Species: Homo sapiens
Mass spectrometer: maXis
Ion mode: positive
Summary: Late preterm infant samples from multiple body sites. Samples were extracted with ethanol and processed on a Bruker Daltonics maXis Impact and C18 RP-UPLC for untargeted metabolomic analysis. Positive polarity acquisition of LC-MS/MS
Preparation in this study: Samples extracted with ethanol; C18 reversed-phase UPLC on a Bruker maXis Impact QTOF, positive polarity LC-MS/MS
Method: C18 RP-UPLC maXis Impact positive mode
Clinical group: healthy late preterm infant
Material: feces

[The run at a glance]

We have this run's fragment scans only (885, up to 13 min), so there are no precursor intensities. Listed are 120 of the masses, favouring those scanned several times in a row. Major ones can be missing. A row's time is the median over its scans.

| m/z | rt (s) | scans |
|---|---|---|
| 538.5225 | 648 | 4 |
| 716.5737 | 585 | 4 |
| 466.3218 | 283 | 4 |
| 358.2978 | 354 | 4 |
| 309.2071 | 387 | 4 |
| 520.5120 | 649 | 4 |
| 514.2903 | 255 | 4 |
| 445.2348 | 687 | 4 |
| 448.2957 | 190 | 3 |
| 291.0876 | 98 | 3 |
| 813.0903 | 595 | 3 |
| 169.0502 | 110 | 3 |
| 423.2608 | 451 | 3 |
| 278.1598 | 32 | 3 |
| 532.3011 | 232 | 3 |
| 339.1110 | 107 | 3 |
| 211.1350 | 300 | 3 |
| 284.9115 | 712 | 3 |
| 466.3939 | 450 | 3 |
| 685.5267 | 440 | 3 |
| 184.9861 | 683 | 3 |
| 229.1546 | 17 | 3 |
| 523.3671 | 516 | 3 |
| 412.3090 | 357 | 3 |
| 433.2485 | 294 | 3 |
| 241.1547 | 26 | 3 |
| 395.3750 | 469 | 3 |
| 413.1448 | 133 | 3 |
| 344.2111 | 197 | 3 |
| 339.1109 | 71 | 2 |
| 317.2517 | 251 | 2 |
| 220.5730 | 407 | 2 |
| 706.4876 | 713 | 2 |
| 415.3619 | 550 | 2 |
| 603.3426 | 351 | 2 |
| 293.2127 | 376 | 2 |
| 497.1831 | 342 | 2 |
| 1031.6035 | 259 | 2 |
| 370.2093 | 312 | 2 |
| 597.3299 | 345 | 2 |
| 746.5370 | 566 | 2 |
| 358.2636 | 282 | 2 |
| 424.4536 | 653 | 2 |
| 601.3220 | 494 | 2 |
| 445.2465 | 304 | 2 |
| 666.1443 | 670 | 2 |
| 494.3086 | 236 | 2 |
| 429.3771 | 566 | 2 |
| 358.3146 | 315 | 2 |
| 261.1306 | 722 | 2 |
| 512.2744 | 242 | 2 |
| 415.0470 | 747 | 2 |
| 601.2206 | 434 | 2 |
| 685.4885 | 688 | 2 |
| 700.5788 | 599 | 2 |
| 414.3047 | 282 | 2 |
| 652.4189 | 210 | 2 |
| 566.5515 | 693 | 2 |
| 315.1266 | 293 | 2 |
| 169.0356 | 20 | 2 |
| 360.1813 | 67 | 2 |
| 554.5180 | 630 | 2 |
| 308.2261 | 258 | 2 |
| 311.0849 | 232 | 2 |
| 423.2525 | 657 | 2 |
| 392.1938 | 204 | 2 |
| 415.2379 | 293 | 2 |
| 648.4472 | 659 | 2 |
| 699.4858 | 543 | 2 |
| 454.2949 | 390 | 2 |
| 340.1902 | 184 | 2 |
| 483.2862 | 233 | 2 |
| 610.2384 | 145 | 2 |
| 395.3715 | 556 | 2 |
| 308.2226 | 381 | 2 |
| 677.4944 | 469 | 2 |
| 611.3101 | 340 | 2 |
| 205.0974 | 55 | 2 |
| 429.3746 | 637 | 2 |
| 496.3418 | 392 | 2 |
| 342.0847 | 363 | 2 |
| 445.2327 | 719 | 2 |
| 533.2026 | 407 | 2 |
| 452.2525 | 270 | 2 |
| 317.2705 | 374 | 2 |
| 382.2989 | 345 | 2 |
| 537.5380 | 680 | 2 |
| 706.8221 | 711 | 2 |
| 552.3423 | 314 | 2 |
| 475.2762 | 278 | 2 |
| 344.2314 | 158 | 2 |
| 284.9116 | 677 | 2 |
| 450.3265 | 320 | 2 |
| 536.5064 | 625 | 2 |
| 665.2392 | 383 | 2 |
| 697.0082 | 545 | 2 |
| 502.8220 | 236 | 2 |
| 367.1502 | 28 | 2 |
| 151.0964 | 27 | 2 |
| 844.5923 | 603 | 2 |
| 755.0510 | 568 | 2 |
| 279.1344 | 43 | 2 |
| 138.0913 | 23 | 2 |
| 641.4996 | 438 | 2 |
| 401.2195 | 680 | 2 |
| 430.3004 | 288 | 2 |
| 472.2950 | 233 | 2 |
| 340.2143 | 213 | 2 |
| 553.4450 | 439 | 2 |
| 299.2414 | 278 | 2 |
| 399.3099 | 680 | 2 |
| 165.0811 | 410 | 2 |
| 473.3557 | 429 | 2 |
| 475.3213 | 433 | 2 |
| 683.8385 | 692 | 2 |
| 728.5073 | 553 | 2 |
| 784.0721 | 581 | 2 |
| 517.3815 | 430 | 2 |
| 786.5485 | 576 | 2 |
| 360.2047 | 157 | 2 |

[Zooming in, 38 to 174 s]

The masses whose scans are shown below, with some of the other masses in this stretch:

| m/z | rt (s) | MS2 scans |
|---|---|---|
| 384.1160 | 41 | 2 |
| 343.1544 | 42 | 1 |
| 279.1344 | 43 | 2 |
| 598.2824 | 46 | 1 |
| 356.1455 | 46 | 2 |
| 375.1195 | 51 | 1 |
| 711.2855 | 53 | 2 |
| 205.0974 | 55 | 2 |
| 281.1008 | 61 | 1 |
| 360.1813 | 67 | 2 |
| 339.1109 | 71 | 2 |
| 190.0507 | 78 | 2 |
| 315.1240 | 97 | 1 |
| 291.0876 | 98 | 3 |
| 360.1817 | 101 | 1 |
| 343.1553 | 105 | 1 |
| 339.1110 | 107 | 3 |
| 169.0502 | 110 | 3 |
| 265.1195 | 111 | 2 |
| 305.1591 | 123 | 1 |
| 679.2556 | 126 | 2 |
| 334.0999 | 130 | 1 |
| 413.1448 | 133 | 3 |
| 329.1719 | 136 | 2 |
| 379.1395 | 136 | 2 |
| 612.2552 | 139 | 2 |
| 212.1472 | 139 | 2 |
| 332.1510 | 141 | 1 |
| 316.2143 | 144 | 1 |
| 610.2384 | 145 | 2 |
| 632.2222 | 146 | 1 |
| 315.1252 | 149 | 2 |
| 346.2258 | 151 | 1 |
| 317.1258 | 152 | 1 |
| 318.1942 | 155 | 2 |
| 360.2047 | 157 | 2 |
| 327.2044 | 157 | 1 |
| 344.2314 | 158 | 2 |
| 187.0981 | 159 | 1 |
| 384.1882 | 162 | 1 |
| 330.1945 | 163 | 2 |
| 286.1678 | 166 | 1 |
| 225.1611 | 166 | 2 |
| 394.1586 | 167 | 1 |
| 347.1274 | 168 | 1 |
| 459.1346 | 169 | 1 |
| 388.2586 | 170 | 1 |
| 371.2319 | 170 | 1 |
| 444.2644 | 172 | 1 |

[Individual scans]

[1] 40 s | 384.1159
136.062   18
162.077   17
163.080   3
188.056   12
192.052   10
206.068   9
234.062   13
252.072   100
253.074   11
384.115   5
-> S-N6-succinyladenosine, C14H17N5O8, [M+H]+, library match (level 2). SMILES OC1C(O)C(CO)OC1n1cnc2c(NC(CC(=O)O)C(=O)O)ncnc21

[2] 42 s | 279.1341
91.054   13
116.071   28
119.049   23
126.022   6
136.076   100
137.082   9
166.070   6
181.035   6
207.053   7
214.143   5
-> tyrosyl-proline, NC(Cc1ccc(O)cc1)C(=O)N1CCCC1C(=O)O or a close isomer (C14H18N2O4, [M+H]+).
Annotated peaks: 91.054 = C7H7+ (C7H12N2O4 lost); 116.071 = C5H10NO2+ (C9H9NO2 lost); 119.049 = C8H7O+ (C6H12N2O3 lost); 136.076 = C8H10NO+ (C6H9NO3 lost)

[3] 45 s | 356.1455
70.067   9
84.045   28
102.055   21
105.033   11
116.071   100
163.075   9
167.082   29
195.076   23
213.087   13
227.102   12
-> Likely formula C15H21N3O7 ([M+H]+, ion C15H22N3O7+).
Possible structures (probability): Glu-Glu-Pro, NC(CCC(=O)O)C(=O)NC(CCC(=O)O)C(=O)N1CCCC1C(=O)O as [M+H-H2O]+ (18%); O=C(O)CCC(NC(=O)C1CCC(=O)N1)C(=O)N1CCCC1C(=O)O as [M+H]+ (in silico) (13%); not listed (69%)
Annotated peaks: 70.067 = C4H8N+; 84.045 = C4H6NO+; 102.055 = C4H8NO2+; 116.071 = C5H10NO2+; 163.075 = C10H11O2+ (C5H11N3O5 lost); 167.082 = C8H11N2O2+ (C7H11NO5 lost); 195.076 = C9H11N2O3+ (C6H11NO4 lost); 213.087 = C9H13N2O4+ (C6H9NO3 lost); 227.102 = C10H15N2O4+ (C5H7NO3 lost)

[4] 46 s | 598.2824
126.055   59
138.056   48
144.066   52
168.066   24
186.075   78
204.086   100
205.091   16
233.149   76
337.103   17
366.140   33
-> Likely formula C24H43N3O14 ([M+H]+, ion C24H44N3O14+).
Possible structures for C24H43N3O14 [M+H]+ (probability): CCC(C)C(NC(=O)C(N)C(C)OC1OC(CO)C(O)C(OC2OC(CO)C(O)C(O)C2O)C1NC(C)=O)C(=O)O (in silico) (8%); CC(=O)NC1C(OC(C)C(N)C(=O)NC(CC(C)C)C(=O)O)OC(CO)C(O)C1OC1OC(CO)C(O)C(O)C1O (in silico) (4%); not listed (88%)
Annotated peaks: 126.055 = C6H8NO2+; 138.056 = C7H8NO2+; 144.066 = C6H10NO3+; 168.066 = C8H10NO3+; 204.086 = C8H14NO5+; 233.149 = C10H21N2O4+

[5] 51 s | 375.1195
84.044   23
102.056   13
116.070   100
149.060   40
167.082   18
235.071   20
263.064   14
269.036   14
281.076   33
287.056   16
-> By mass alone: 116.070 C5H10NO2+, 102.056 C4H8NO2+.

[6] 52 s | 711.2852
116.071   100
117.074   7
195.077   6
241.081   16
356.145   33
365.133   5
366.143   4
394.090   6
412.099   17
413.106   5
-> Ion formula C30H43N6O14+; adduct and structure open.
Possible structures for C15H21N3O7 [2M+H]+ (probability): O=C(O)CCC(NC(=O)C1CCC(=O)N1)C(=O)N1CCCC1C(=O)O (in silico) (18%); not listed (82%)
Annotated peaks: 116.071 = C5H10NO2+; 195.077 = C9H11N2O3+

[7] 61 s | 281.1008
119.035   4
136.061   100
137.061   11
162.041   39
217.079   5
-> Tentatively 3-hydroxy-2-(7H-purin-6-ylcarbamoylamino)butanoic acid, CC(O)C(NC(=O)Nc1ncnc2nc[nH]c12)C(=O)O (C10H12N6O4, [M+H]+).
Possible structures for C10H12N6O4 [M+H]+ (probability): 3-hydroxy-2-(7H-purin-6-ylcarbamoylamino)butanoic acid, CC(O)C(NC(=O)Nc1ncnc2nc[nH]c12)C(=O)O (65%); not listed (35%)
Annotated peaks: 162.041 = C6H4N5O+ (C4H9NO3 lost)

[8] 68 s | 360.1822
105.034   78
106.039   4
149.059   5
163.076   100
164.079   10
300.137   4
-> Tentatively Di(propylene glycol) dibenzoate, CC(COCC(C)OC(=O)c1ccccc1)OC(=O)c1ccccc1 (C20H22O5, [M+NH4]+).
Possible structures for C20H22O5 [M+NH4]+ (probability): Di(propylene glycol) dibenzoate, CC(COCC(C)OC(=O)c1ccccc1)OC(=O)c1ccccc1 (63%); 2-(2-benzoyloxypropoxy)propyl benzoate, CC(COC(=O)c1ccccc1)OCC(C)OC(=O)c1ccccc1 (14%); 2-(1-benzoyloxypropan-2-yloxy)propyl benzoate, CC(COC(=O)c1ccccc1)OC(C)COC(=O)c1ccccc1 (6%); 3-(3-benzoyloxypropoxy)propyl benzoate, O=C(OCCCOCCCOC(=O)c1ccccc1)c1ccccc1 (4%); not listed (13%)
Annotated peaks: 105.034 = C7H5O+; 149.059 = C9H9O2+; 163.076 = C10H11O2+ (C10H15NO3 lost)

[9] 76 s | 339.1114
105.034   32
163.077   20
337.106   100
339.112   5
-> Tentatively Diethylene glycol dibenzoate, O=C(OCCOCCOC(=O)c1ccccc1)c1ccccc1 (C18H18O5, [M+Na]+). What was isolated is the M+2 isotope of that ion.

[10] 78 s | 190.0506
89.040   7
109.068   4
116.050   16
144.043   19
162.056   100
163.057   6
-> [M+H]+ of C10H7NO3, probably Kynurenic acid, O=C(O)c1cc(=O)c2ccccc2[nH]1.
Possible structures for C10H7NO3 [M+H]+ (probability): Kynurenic acid, O=C(O)c1cc(=O)c2ccccc2[nH]1 (79%); 8-hydroxy-2-quinolinecarboxylic acid, O=C(O)c1ccc2cccc(O)c2n1 (5%); not listed (16%)
Annotated peaks: 89.040 = C7H5+ (C3H3NO3 lost); 116.050 = C8H6N+ (C2H2O3 lost); 144.043 = C9H6NO+ (CH2O2 lost); 162.056 = C9H8NO2+ (CO lost)

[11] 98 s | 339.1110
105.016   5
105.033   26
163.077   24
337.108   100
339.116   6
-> Tentatively Diethylene glycol dibenzoate, O=C(OCCOCCOC(=O)c1ccccc1)c1ccccc1 (C18H18O5, [M+Na]+). What was isolated is the M+2 isotope of that ion.

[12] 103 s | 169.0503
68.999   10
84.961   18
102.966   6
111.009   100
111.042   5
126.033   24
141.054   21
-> Tentatively 2,6-Dimethoxyquinone, COC1=CC(=O)C=C(OC)C1=O (C8H8O4, [M+H]+).
Possible structures for C8H8O4 [M+H]+ (probability): 2,6-Dimethoxyquinone, COC1=CC(=O)C=C(OC)C1=O (60%); 2,5-Dimethoxy-1,4-benzoquinone, COC1=CC(=O)C(OC)=CC1=O (14%); 4,5-dimethoxycyclohexa-3,5-diene-1,2-dione, COC1=CC(=O)C(=O)C=C1OC (5%); 3,5-dimethoxycyclohexa-3,5-diene-1,2-dione, COC1=CC(=O)C(=O)C(OC)=C1 (4%); not listed (17%)
Annotated peaks: 68.999 = C3HO2+ (C5H8O2 lost); 111.009 = C5H3O3+ (C3H6O lost); 141.054 = C7H9O3+ (CO lost)

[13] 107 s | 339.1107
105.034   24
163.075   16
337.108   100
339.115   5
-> Tentatively Diethylene glycol dibenzoate, O=C(OCCOCCOC(=O)c1ccccc1)c1ccccc1 (C18H18O5, [M+Na]+). What was isolated is the M+2 isotope of that ion.

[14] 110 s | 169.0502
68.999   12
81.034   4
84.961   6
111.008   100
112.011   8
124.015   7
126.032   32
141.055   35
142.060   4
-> Tentatively 2,6-Dimethoxyquinone, COC1=CC(=O)C=C(OC)C1=O (C8H8O4, [M+H]+).
Possible structures for C8H8O4 [M+H]+ (probability): 2,6-Dimethoxyquinone, COC1=CC(=O)C=C(OC)C1=O (60%); 2,5-Dimethoxy-1,4-benzoquinone, COC1=CC(=O)C(OC)=CC1=O (14%); 4,5-dimethoxycyclohexa-3,5-diene-1,2-dione, COC1=CC(=O)C(=O)C=C1OC (5%); 3,5-dimethoxycyclohexa-3,5-diene-1,2-dione, COC1=CC(=O)C(=O)C(OC)=C1 (4%); not listed (17%)
Annotated peaks: 68.999 = C3HO2+ (C5H8O2 lost); 111.008 = C5H3O3+ (C3H6O lost); 141.055 = C7H9O3+ (CO lost)

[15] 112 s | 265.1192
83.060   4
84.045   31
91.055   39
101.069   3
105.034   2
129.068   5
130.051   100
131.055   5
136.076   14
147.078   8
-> C13H16N2O4, seen as [M+H]+. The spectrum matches Phenylacetylglutamine, NC(=O)CCC(NC(=O)Cc1ccccc1)C(=O)O (MSI level 2).
Annotated peaks: 83.060 = C4H7N2+ (C9H10O4 lost); 84.045 = C4H6NO+ (C9H11NO3 lost); 91.055 = C7H7+ benzyl/tropylium; 129.068 = C5H9N2O2+ (C8H8O2 lost); 130.051 = C5H8NO3+ from *C(CCC(N)=O)C(=O)O; 136.076 = C8H10NO+ from *NC(=O)Cc1ccccc1; 147.078 = C5H11N2O3+ from *NC(CCC(N)=O)C(=O)O

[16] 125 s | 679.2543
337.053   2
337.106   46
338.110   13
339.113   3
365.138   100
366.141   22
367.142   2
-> Tentative formulas, best first: C40H39O10+, score 0.14.

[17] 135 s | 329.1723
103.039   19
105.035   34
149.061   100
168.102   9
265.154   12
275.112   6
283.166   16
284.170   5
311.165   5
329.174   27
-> Losses from the precursor: CH2O2 to 283.166, CH2O2 + H2O to 265.154. Tentative formulas, best first: C15H25N2O6+, score 0.77. If right, neutral C15H24N2O6, [M+H]+. Under C15H25N2O6+: assigned ions: 311.165 C15H23N2O5+, 283.166 C14H23N2O4+, 265.154 C14H21N2O3+, 168.102 C9H14NO2+, 149.061 C9H9O2+, 105.035 C7H5O+, 103.039 C4H7O3+.

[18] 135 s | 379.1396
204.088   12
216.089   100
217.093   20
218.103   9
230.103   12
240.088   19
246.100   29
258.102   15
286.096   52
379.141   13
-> Likely formula C15H18N6O6 ([M+H]+, ion C15H19N6O6+).
Possible structures for C15H18N6O6 [M+H]+ (probability): COC(=O)NC(C(=O)O)C(O)Cc1c(C)nc2n(C)c3nc[nH]c3c(=O)n12 (in silico) (22%); not listed (78%)
Annotated peaks: 258.102 = C12H12N5O2+ (C3H7NO4 lost); 286.096 = C13H12N5O3+ (C2H7NO3 lost); 379.141 = C15H19N6O6+ (precursor)

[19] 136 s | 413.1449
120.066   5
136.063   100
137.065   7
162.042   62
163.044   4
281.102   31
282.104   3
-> N6-Threonylcarbamoyladenosine, C15H20N6O8, [M+H]+, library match (level 2). SMILES CC(O)C(NC(=O)Nc1ncnc2c1ncn2C1OC(CO)C(O)C1O)C(=O)O.
Annotated peaks: 120.066 = C4H10NO3+ from *NC(C(=O)O)C(C)O; 281.102 = C10H13N6O4+ from *n1cnc2c(NC(=O)NC(C(=O)O)C(C)O)ncnc21

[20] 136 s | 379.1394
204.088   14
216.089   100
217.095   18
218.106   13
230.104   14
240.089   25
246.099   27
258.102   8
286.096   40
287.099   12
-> Likely formula C15H18N6O6 ([M+H]+, ion C15H19N6O6+).
Possible structures for C15H18N6O6 [M+H]+ (probability): COC(=O)NC(C(=O)O)C(O)Cc1c(C)nc2n(C)c3nc[nH]c3c(=O)n12 (in silico) (22%); not listed (78%)
Annotated peaks: 258.102 = C12H12N5O2+ (C3H7NO4 lost); 286.096 = C13H12N5O3+ (C2H7NO3 lost)

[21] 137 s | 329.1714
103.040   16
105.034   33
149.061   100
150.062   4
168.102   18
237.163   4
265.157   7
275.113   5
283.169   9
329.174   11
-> Tentative formulas, best first: C15H25N2O6+, score 0.77. If right, neutral C15H24N2O6, [M+H]+. Under C15H25N2O6+: assigned ions: 283.169 C14H23N2O4+, 265.157 C14H21N2O3+, 237.163 C13H21N2O2+, 168.102 C9H14NO2+, 149.061 C9H9O2+, 105.034 C7H5O+, 103.040 C4H7O3+.

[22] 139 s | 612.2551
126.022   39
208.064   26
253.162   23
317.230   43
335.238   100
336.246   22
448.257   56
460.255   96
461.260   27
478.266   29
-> Likely formula C26H45NO11S2 ([M+H]+, ion C26H46NO11S2+).
Possible structures for C26H45NO11S2 [M+H]+ (probability): CC(CCC(=O)NCCS(=O)(=O)O)C1CCC2C3C(O)CC4CC(OS(=O)(=O)O)CCC4(CO)C3CC(O)C12C (in silico) (7%); CC(CCC(=O)NCCS(=O)(=O)O)C1CCC2C3C(O)CC4CC(OS(=O)(=O)O)CCC4(C)C3CC(O)C12CO (in silico) (5%); not listed (88%)
Annotated peaks: 126.022 = C2H8NO3S+; 208.064 = C7H14NO4S+

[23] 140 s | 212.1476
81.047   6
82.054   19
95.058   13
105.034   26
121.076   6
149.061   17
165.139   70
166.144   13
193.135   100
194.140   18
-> Likely formula C11H18N2O2 ([M+H]+, ion C11H19N2O2+). What was isolated is the M+1 isotope of that ion.

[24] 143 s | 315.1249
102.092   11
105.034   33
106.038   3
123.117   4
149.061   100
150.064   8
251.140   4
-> Tentatively Diethylene glycol dibenzoate, O=C(OCCOCCOC(=O)c1ccccc1)c1ccccc1 (C18H18O5, [M+H]+).
Possible structures for C18H18O5 [M+H]+ (probability): Diethylene glycol dibenzoate, O=C(OCCOCCOC(=O)c1ccccc1)c1ccccc1 (56%); not listed (44%)
Annotated peaks: 105.034 = C7H5O+; 149.061 = C9H9O2+ (C9H10O3 lost)

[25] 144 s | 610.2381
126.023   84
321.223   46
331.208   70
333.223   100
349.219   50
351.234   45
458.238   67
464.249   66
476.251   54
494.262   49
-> Likely formula C26H43NO11S2 ([M+H]+, ion C26H44NO11S2+). Likely class: Steroids and steroid derivatives. This ion alone may not settle the call.
Annotated peaks: 126.023 = C2H8NO3S+

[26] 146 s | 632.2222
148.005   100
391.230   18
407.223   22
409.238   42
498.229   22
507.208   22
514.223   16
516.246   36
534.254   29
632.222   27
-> Appears at about the same time as scan 25, and the two masses fit one molecule, C26H43NO11S2, as [M+H]+ there and [M+Na]+ here. That would make the ion C26H43NNaO11S2+.
Annotated peaks: 534.254 = C26H41NNaO7S+ (H2O4S lost); 632.222 = C26H43NNaO11S2+ (precursor)

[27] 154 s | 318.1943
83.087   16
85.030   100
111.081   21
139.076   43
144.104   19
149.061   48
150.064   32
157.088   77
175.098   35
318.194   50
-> CAR 8:1;O2, C15H27NO6, [M+H]+; acylcarnitine by its class-specific fragments.
Annotated peaks: 83.087 = C6H11+; 85.030 = C4H5O2+; 111.081 = C7H11O+; 139.076 = C8H11O2+ (C7H17NO4 lost); 144.104 = C7H14NO2+ (C8H14O4 lost); 149.061 = C9H9O2+; 157.088 = C8H13O3+ (C7H15NO3 lost); 175.098 = C8H15O4+ (C7H13NO2 lost); 318.194 = C15H28NO6+ (precursor)

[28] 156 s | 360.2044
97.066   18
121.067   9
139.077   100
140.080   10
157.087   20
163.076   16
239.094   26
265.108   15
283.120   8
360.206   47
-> Ion formula C17H30NO7+; adduct and structure open. Likely class: Fatty Acyls. This scan alone may not settle the call.
Annotated peaks: 97.066 = C6H9O+; 121.067 = C8H9O+; 139.077 = C8H11O2+; 157.087 = C8H13O3+; 163.076 = C10H11O2+; 265.108 = C14H17O5+; 283.120 = C14H19O6+; 360.206 = C17H30NO7+ (precursor)

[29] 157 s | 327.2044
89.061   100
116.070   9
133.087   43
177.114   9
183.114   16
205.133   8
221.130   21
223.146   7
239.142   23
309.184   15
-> [M+H]+ of C14H30O8, probably heptaethylene glycol, OCCOCCOCCOCCOCCOCCOCCO.
Possible structures for C14H30O8 [M+H]+ (probability): heptaethylene glycol, OCCOCCOCCOCCOCCOCCOCCO (78%); not listed (22%)
Annotated peaks: 89.061 = C4H9O2+ from *CCOCCO; 133.087 = C6H13O3+ from *CCOCCOCCO; 177.114 = C8H17O4+ from *CCOCCOCCOCCO

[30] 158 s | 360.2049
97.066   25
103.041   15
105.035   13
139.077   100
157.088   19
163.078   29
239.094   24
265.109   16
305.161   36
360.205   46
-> Ion formula C17H30NO7+; adduct and structure open. Likely class: Fatty Acyls.
Annotated peaks: 97.066 = C6H9O+; 103.041 = C4H7O3+; 105.035 = C7H5O+; 139.077 = C8H11O2+; 157.088 = C8H13O3+; 163.078 = C10H11O2+; 265.109 = C14H17O5+; 305.161 = C14H25O7+ (C3H5N lost); 360.205 = C17H30NO7+ (precursor)

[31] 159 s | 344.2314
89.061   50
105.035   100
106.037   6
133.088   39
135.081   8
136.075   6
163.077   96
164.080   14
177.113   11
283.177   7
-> Comes out with scan 29, and the two masses fit one molecule, C14H30O8, as [M+H]+ there and [M+NH4]+ here. [M+NH4]+ of C14H30O8, probably heptaethylene glycol, OCCOCCOCCOCCOCCOCCOCCO.
Possible structures for C14H30O8 [M+NH4]+ (probability): heptaethylene glycol, OCCOCCOCCOCCOCCOCCOCCO (87%); not listed (13%)
Annotated peaks: 89.061 = C4H9O2+ from *CCOCCO; 105.035 = C7H5O+; 133.088 = C6H13O3+ from *CCOCCOCCO; 135.081 = C9H11O+; 163.077 = C10H11O2+; 177.113 = C8H17O4+ from *CCOCCOCCOCCO; 283.177 = C12H27O7+ from *OCCOCCOCCOCCOCCOCCO

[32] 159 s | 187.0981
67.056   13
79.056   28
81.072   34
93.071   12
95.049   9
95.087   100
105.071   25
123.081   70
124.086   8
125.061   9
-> Likely formula C9H14O4 ([M+H]+, ion C9H15O4+).
Annotated peaks: 67.056 = C5H7+ (C4H8O4 lost); 79.056 = C6H7+ (C3H8O4 lost); 81.072 = C6H9+ (C3H6O4 lost); 93.071 = C7H9+ (C2H6O4 lost); 95.049 = C6H7O+ (C3H8O3 lost); 95.087 = C7H11+ (C2H4O4 lost); 105.071 = C8H9+; 123.081 = C8H11O+ (CH2O2 + H2O lost); 125.061 = C7H9O2+ (C2H6O2 lost)

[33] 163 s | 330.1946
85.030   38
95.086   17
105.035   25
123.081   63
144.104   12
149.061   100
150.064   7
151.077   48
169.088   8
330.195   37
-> A weak lead: CAR 9:2;O2, C16H27NO6, [M+H]+.
Annotated peaks: 85.030 = C4H5O2+; 95.086 = C7H11+; 105.035 = C7H5O+; 123.081 = C8H11O+; 144.104 = C7H14NO2+ (C9H14O4 lost); 149.061 = C9H9O2+; 151.077 = C9H11O2+ (C7H17NO4 lost); 169.088 = C9H13O3+ (C7H15NO3 lost); 330.195 = C16H28NO6+ (precursor)

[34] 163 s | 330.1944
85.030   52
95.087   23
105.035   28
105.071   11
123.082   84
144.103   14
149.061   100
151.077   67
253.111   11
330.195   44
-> Fragments are those of a acylcarnitine. Mass fits CAR 9:2;O2, C16H27NO6, as [M+H]+. The places of the oxygens and of any double bond are not determined.
Annotated peaks: 85.030 = C4H5O2+; 95.087 = C7H11+; 105.035 = C7H5O+; 105.071 = C8H9+; 123.082 = C8H11O+; 144.103 = C7H14NO2+ (C9H14O4 lost); 149.061 = C9H9O2+; 151.077 = C9H11O2+ (C7H17NO4 lost); 253.111 = C13H17O5+; 330.195 = C16H28NO6+ (precursor)

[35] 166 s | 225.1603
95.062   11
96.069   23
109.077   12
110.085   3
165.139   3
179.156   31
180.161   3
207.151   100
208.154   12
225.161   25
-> Tentatively 8-(1-methylimidazol-2-yl)octanoic acid, Cn1ccnc1CCCCCCCC(=O)O (C12H20N2O2, [M+H]+).
Possible structures for C12H20N2O2 [M+H]+ (probability): 8-(1-methylimidazol-2-yl)octanoic acid, Cn1ccnc1CCCCCCCC(=O)O (50%); not listed (50%)
Annotated peaks: 95.062 = C5H7N2+ (C7H14O2 lost); 109.077 = C6H9N2+ (C6H12O2 lost); 179.156 = C11H19N2+ (CH2O2 lost); 207.151 = C12H19N2O+ (H2O lost); 225.161 = C12H21N2O2+ (precursor)

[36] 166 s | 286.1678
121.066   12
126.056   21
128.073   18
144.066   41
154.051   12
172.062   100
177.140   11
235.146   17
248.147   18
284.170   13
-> Tentative composition C14H24NO5+. This scan alone may not settle the call.
Annotated peaks: 121.066 = C8H9O+ (C6H15NO4 lost); 126.056 = C6H8NO2+ (C8H16O3 lost); 128.073 = C6H10NO2+ (C8H14O3 lost); 144.066 = C6H10NO3+ (C8H14O2 lost); 154.051 = C7H8NO3+ (C7H16O2 lost); 172.062 = C7H10NO4+ (C7H14O lost)

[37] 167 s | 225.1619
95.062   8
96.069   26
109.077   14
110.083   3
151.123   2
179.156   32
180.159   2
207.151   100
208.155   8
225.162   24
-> Tentatively 8-(1-methylimidazol-2-yl)octanoic acid, Cn1ccnc1CCCCCCCC(=O)O (C12H20N2O2, [M+H]+). Likely class: Fatty Acyls.
Possible structures for C12H20N2O2 [M+H]+ (probability): 8-(1-methylimidazol-2-yl)octanoic acid, Cn1ccnc1CCCCCCCC(=O)O (50%); not listed (50%)
Annotated peaks: 95.062 = C5H7N2+ (C7H14O2 lost); 109.077 = C6H9N2+ (C6H12O2 lost); 179.156 = C11H19N2+ (CH2O2 lost); 207.151 = C12H19N2O+ (H2O lost); 225.162 = C12H21N2O2+ (precursor)

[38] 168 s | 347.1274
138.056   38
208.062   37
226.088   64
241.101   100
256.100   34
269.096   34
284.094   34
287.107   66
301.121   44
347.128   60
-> Likely formula C17H18N2O6 ([M+H]+, ion C17H19N2O6+).
Annotated peaks: 138.056 = C7H8NO2+; 208.062 = C10H10NO4+ (C7H9NO2 lost); 226.088 = C14H12NO2+ (C3H7NO4 lost); 241.101 = C14H13N2O2+ (C3H6O4 lost); 256.100 = C15H14NO3+ (C2H5NO3 lost); 269.096 = C15H13N2O3+ (C2H6O3 lost); 284.094 = C16H14NO4+ (CH5NO2 lost); 287.107 = C15H15N2O4+ (C2H4O2 lost); 301.121 = C16H17N2O4+ (CH2O2 lost); 347.128 = C17H19N2O6+ (precursor)

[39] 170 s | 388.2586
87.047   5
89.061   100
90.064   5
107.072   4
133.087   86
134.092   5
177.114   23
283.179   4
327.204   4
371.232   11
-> Octaethylene glycol, OCCOCCOCCOCCOCCOCCOCCOCCO; C16H34O9, [M+NH4]+. No standard was run.
Possible structures for C16H34O9 [M+NH4]+ (probability): Octaethylene glycol, OCCOCCOCCOCCOCCOCCOCCOCCO (93%); not listed (7%)
Annotated peaks: 89.061 = C4H9O2+ from *CCOCCO; 107.072 = C4H11O3+ from *OCCOCCO; 133.087 = C6H13O3+ from *CCOCCOCCO; 177.114 = C8H17O4+ from *CCOCCOCCOCCO; 371.232 = C16H35O9+ (NH3 lost)

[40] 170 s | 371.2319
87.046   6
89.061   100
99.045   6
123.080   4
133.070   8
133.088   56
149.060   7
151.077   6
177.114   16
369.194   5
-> Elutes with scan 39, and the two masses fit one molecule, C16H34O9, as [M+NH4]+ there and [M+H]+ here. [M+H]+ of C16H34O9, probably Octaethylene glycol, OCCOCCOCCOCCOCCOCCOCCOCCO.
Possible structures for C16H34O9 [M+H]+ (probability): Octaethylene glycol, OCCOCCOCCOCCOCCOCCOCCOCCO (90%); not listed (10%)
Annotated peaks: 87.046 = C4H7O2+; 89.061 = C4H9O2+ from *CCOCCO; 99.045 = C5H7O2+; 123.080 = C8H11O+; 133.088 = C6H13O3+ from *CCOCCOCCO; 149.060 = C9H9O2+; 151.077 = C9H11O2+; 177.114 = C8H17O4+ from *CCOCCOCCOCCO

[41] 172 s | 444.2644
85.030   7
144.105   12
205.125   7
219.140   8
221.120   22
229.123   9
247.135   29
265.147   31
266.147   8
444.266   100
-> By mass alone: 144.105 C7H14NO2+, 85.030 C4H5O2+.

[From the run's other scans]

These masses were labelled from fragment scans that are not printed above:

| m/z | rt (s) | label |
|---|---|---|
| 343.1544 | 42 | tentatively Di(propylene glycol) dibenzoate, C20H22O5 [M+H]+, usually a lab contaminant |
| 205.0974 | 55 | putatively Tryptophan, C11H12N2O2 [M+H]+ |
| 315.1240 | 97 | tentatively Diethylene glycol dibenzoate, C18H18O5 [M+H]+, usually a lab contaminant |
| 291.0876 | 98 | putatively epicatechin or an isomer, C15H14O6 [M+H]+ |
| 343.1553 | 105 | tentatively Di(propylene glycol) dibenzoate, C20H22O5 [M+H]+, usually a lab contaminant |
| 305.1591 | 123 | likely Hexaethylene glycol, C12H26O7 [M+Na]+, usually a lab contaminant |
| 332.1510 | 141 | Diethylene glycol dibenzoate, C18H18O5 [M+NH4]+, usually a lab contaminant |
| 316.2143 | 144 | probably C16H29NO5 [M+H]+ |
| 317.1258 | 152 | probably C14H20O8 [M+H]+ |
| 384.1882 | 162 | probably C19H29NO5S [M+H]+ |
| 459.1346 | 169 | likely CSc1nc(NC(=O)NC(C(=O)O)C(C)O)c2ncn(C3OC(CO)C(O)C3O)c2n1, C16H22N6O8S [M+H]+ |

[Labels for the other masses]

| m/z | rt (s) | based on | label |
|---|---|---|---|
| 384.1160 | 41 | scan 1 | putatively S-N6-succinyladenosine, C14H17N5O8 [M+H]+ |
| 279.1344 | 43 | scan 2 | tyrosyl-proline or an isomer, C14H18N2O4 [M+H]+ |
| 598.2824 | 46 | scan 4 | probably C24H43N3O14 [M+H]+ |
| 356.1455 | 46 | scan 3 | probably C15H21N3O7 [M+H]+ |
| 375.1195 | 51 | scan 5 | unlabelled |
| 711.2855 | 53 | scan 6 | C30H43N6O14+ |
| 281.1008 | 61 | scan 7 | tentatively 3-hydroxy-2-(7H-purin-6-ylcarbamoylamino)butanoic acid, C10H12N6O4 [M+H]+ |
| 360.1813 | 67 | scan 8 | tentatively Di(propylene glycol) dibenzoate, C20H22O5 [M+NH4]+, usually a lab contaminant |
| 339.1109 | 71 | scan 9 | perhaps an isotope peak of C18H18NaO5+ |
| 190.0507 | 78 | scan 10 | likely Kynurenic acid, C10H7NO3 [M+H]+ |
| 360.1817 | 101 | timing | probably [M+NH4]+ of the molecule that gives 343.1553 (tentatively Di(propylene glycol) dibenzoate), usually a lab contaminant |
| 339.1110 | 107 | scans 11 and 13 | perhaps an isotope peak of C18H18NaO5+ |
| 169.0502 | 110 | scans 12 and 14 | tentatively 2,6-Dimethoxyquinone, C8H8O4 [M+H]+ |
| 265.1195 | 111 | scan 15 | putatively Phenylacetylglutamine, C13H16N2O4 [M+H]+ |
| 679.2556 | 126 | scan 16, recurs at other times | unlabelled (perhaps background, or a peak's tail) |
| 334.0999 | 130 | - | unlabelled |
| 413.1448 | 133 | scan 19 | putatively N6-Threonylcarbamoyladenosine, C15H20N6O8 [M+H]+ |
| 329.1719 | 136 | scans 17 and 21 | unlabelled |
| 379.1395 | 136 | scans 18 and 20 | probably C15H18N6O6 [M+H]+ |
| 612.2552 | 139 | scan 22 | probably C26H45NO11S2 [M+H]+ |
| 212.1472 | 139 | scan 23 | perhaps an isotope peak of C11H19N2O2+ |
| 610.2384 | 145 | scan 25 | probably C26H43NO11S2 [M+H]+ |
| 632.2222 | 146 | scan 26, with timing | probably [M+Na]+ of the molecule that gives 610.2384 (C26H43NO11S2) |
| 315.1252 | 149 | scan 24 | tentatively Diethylene glycol dibenzoate, C18H18O5 [M+H]+, usually a lab contaminant |
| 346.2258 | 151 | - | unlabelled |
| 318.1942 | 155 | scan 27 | CAR 8:1;O2, C15H27NO6 [M+H]+ |
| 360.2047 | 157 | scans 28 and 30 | probably C17H30NO7+ |
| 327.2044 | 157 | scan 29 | likely heptaethylene glycol, C14H30O8 [M+H]+, usually a lab contaminant |
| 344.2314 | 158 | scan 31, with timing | probably [M+NH4]+ of the molecule that gives 327.2044 (likely heptaethylene glycol), usually a lab contaminant |
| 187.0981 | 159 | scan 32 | probably C9H14O4 [M+H]+ |
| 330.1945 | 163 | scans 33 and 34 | CAR 9:2;O2, C16H27NO6 [M+H]+ |
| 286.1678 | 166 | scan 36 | tentatively C14H24NO5+ |
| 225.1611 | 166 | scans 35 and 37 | tentatively 8-(1-methylimidazol-2-yl)octanoic acid, C12H20N2O2 [M+H]+ |
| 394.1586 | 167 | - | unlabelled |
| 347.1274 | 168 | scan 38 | probably C17H18N2O6 [M+H]+ |
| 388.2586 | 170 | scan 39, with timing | probably [M+NH4]+ of the molecule that gives 371.2319 (likely Octaethylene glycol), usually a lab contaminant |
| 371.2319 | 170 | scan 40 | likely Octaethylene glycol, C16H34O9 [M+H]+, usually a lab contaminant |
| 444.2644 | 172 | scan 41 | unlabelled |

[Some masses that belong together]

- At 105 s, 2 masses probably come from one molecule, tentatively Di(propylene glycol) dibenzoate (C20H22O5), usually a lab contaminant: 343.1553 [M+H]+ and 360.1817 [M+NH4]+.
- At 145 s, 2 masses probably come from one molecule, C26H43NO11S2: 610.2384 [M+H]+ and 632.2222 [M+Na]+.
- At 157 s, 2 masses probably come from one molecule, likely heptaethylene glycol (C14H30O8), usually a lab contaminant: 327.2044 [M+H]+ and 344.2314 [M+NH4]+.
- At 170 s, 2 masses probably come from one molecule, likely Octaethylene glycol (C16H34O9), usually a lab contaminant: 371.2319 [M+H]+ and 388.2586 [M+NH4]+.